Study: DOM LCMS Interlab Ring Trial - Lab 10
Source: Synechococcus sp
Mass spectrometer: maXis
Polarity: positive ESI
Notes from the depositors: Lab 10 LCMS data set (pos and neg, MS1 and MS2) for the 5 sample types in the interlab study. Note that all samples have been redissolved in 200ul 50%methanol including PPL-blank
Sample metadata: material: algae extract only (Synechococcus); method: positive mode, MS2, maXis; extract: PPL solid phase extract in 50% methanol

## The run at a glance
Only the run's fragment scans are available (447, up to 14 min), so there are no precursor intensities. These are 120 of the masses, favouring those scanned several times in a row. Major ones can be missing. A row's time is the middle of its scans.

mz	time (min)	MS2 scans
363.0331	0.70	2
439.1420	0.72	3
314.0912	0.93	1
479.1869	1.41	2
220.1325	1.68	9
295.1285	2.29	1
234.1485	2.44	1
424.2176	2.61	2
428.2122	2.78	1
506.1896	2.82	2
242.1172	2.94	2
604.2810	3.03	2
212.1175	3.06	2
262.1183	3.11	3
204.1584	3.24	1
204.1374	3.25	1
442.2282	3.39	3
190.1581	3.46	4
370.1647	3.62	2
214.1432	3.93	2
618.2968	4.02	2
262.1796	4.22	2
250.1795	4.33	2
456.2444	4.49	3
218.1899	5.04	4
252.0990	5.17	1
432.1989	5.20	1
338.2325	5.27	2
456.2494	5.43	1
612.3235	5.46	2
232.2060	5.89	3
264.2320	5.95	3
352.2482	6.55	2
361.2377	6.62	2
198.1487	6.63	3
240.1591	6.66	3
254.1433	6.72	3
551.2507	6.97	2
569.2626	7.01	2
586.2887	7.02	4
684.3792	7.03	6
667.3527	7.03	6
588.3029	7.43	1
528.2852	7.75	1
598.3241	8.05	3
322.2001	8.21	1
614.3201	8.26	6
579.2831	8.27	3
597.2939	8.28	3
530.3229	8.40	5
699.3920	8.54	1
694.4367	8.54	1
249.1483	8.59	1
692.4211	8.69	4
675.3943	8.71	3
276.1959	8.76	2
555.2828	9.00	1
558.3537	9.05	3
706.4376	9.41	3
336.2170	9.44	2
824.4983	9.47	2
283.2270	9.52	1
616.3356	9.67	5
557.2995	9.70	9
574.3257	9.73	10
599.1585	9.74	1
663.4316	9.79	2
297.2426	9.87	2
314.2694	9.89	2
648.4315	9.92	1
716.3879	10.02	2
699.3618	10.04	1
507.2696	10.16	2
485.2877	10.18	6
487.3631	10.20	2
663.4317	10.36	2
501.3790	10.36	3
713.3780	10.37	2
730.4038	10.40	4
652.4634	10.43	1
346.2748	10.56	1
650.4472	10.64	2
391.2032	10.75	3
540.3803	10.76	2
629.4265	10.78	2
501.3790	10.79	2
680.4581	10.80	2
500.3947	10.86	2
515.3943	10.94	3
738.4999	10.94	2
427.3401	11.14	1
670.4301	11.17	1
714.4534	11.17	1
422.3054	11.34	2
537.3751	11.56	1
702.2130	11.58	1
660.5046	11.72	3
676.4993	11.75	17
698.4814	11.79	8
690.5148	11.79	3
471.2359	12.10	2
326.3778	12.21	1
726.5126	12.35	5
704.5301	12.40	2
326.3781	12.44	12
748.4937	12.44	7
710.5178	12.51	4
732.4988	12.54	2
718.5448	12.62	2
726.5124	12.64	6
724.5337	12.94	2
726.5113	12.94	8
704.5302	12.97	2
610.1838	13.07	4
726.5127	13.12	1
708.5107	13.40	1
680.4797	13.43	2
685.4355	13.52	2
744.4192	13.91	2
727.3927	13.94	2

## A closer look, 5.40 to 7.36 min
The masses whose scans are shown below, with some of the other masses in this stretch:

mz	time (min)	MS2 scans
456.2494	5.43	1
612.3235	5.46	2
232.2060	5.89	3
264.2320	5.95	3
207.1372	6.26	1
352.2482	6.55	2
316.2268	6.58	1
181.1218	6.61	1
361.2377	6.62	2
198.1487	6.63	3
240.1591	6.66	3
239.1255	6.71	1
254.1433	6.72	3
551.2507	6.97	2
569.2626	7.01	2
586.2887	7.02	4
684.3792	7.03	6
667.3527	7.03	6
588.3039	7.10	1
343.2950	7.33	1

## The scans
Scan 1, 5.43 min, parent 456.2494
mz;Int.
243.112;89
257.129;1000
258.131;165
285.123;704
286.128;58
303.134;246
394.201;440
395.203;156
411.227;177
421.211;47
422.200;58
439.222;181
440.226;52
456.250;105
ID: The ion is C25H34N3O5+. (p = 0.99)

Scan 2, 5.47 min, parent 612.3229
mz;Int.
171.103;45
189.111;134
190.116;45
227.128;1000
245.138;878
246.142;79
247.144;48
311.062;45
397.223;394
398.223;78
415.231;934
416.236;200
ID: Tentative composition C27H50NO14+. (p = 0.51)

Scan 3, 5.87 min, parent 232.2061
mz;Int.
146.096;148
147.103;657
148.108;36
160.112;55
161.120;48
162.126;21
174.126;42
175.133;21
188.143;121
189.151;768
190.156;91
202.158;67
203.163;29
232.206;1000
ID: Likely formula C16H25N ([M+H]+, ion C16H26N+). (p = 0.94)

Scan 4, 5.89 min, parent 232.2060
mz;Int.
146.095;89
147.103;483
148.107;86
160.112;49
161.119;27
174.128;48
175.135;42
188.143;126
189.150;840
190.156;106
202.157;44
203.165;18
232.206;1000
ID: Likely formula C16H25N ([M+H]+, ion C16H26N+). (p = 0.94)

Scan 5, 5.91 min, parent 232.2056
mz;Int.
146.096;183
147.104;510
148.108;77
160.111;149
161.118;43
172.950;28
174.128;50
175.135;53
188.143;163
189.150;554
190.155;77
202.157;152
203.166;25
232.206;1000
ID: Likely formula C16H25N ([M+H]+, ion C16H26N+). (p = 0.94)

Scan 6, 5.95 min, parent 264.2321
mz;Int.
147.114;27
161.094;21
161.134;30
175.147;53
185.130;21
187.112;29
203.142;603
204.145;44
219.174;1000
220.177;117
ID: The ion is C17H30NO+. (p = 1.00) Class: Benzene and substituted derivatives.

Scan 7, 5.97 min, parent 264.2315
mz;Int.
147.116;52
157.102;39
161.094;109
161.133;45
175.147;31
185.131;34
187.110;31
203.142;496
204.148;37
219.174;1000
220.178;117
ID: The ion is C17H30NO+. (p = 1.00)

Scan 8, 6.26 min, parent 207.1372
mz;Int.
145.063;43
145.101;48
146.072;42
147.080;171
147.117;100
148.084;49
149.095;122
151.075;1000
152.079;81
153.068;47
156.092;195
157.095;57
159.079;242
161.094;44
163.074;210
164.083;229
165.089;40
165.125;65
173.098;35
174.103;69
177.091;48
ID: Likely formula C13H18O2 ([M+H]+, ion C13H19O2+). (p = 0.90)

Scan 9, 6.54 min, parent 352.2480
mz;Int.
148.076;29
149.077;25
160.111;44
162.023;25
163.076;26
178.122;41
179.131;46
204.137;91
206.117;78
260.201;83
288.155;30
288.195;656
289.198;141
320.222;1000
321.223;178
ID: Likely formula C20H33NO4 ([M+H]+, ion C20H34NO4+). (p = 0.98).
Structure candidates for C20H33NO4 [M+H]+, most likely first:
  CCCCCCCCCC1C(C(=O)OC)=C(C)NC(C)=C1C(=O)OC (in silico): 0.05
  C=C1CCCC2(C)CC3OC(=O)C(CN(C)CC(OC)OC)C3CC12: 0.04
  CCCCCC(=O)C=CC1CCC(=O)N1CCCCCCC(=O)OC: 0.03
  something else: 0.88

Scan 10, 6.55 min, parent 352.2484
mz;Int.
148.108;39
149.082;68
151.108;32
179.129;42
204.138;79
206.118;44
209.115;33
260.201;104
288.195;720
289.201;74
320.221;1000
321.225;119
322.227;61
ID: Likely formula C20H33NO4 ([M+H]+, ion C20H34NO4+). (p = 0.98).
Structure candidates for C20H33NO4 [M+H]+, most likely first:
  CCCCCCCCCC1C(C(=O)OC)=C(C)NC(C)=C1C(=O)OC (in silico): 0.05
  C=C1CCCC2(C)CC3OC(=O)C(CN(C)CC(OC)OC)C3CC12: 0.04
  CCCCCC(=O)C=CC1CCC(=O)N1CCCCCCC(=O)OC: 0.03
  something else: 0.88

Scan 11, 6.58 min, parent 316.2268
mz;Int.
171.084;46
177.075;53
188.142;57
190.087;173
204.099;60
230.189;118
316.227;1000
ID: Tentative composition C20H30NO2+.

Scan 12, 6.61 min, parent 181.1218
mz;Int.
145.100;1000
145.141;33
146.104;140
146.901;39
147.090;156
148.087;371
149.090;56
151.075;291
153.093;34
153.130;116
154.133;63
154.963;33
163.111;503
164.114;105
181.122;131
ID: Losses from the precursor: H2O to 163.111, 2 H2O to 145.100. Tentative composition C11H17O2+. This ion alone may not settle the call. (p = 0.87)

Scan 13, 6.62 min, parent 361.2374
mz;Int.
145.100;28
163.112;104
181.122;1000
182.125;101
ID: The ion is C22H33O4+. (p = 1.00)

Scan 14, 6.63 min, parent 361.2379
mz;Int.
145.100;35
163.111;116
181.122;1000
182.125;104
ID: The ion is C22H33O4+. (p = 1.00)

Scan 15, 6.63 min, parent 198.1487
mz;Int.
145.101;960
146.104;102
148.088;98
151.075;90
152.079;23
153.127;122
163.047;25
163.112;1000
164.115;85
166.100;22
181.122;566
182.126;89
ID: The ion is C11H20NO2+. (p = 1.00)

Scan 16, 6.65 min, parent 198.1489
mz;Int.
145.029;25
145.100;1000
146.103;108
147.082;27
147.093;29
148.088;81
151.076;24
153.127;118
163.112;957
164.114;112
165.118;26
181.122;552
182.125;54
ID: The ion is C11H20NO2+. (p = 1.00)

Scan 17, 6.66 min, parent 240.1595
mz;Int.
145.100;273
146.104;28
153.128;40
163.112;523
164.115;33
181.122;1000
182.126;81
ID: Likely formula C13H18O3 ([M+NH4]+, ion C13H22NO3+). (p = 0.90)

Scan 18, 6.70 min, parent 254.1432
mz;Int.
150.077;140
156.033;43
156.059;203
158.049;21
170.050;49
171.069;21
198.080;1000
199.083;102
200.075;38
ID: Irgarol, C11H19N5S, [M+H]+, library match (level 2). SMILES CSc1nc(NC2CC2)nc(NC(C)(C)C)n1

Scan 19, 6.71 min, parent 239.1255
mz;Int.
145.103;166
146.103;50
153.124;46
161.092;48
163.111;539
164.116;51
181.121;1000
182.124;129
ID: Tentative composition C11H20NaO4+. (p = 0.72)

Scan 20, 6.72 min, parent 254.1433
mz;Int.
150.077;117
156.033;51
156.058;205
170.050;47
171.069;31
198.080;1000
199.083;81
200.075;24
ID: C11H19N5S, seen as [M+H]+. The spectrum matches Irgarol, CSc1nc(NC2CC2)nc(NC(C)(C)C)n1 (MSI level 2).

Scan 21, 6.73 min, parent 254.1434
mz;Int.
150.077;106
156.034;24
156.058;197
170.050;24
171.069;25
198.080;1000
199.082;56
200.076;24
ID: [M+H]+, C11H19N5S, CSc1nc(NC2CC2)nc(NC(C)(C)C)n1, Irgarol [level 2] Stereochemistry is not determined.

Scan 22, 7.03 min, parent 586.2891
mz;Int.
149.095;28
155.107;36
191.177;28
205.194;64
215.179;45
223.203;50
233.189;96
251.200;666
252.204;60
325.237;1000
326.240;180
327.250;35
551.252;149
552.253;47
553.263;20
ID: Losses from the precursor: H2O + NH3 to 551.252. Tentative composition C25H48NO12S+. (p = 0.53)

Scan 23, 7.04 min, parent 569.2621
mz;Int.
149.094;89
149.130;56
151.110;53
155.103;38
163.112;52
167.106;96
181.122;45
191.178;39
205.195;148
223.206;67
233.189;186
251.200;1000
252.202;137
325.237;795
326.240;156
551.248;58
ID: Formula C27H33FN8O5 ([M+H]+), rings plus double bonds: 15. No structure assigned.

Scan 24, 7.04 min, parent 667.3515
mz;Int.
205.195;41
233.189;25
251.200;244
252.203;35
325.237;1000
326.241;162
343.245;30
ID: Formula C37H43FN8O3 ([M+H]+), rings plus double bonds: 20. No structure assigned.

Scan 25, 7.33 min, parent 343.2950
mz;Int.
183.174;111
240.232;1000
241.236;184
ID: The ion is C19H39N2O3+. (p = 1.00) Class: Carboxylic acids and derivatives.

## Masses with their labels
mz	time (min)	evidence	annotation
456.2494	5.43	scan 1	C25H34N3O5+
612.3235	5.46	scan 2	tentatively C27H50NO14+
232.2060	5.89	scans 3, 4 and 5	probably C16H25N [M+H]+
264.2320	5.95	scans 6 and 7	C17H30NO+
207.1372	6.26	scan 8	probably C13H18O2 [M+H]+
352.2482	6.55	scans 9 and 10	probably C20H33NO4 [M+H]+
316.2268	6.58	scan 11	tentatively C20H30NO2+
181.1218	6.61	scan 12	tentatively C11H17O2+
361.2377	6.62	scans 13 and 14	C22H33O4+
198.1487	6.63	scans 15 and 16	C11H20NO2+
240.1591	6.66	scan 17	probably C13H18O3 [M+NH4]+
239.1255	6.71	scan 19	tentatively C11H20NaO4+
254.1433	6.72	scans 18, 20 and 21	putatively Irgarol, C11H19N5S [M+H]+
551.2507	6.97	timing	probably [M+H-H2O]+ of the molecule that gives 569.2626 (C27H33FN8O5)
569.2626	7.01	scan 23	probably C27H33FN8O5 [M+H]+
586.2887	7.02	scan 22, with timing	tentatively C25H48NO12S+, though it may just be [M+NH4]+ of the molecule that gives 569.2626 (C27H33FN8O5)
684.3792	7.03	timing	probably [M+NH4]+ of the molecule that gives 667.3527 (C37H43FN8O3)
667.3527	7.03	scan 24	probably C37H43FN8O3 [M+H]+
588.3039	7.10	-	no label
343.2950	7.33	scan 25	C19H39N2O3+

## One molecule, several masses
- At 7.01 min, 2 masses probably come from one molecule, C27H33FN8O5: 569.2626 [M+H]+ and 551.2507 [M+H-H2O]+.
- At 7.03 min, 2 masses probably come from one molecule, C37H43FN8O3: 667.3527 [M+H]+ and 684.3792 [M+NH4]+.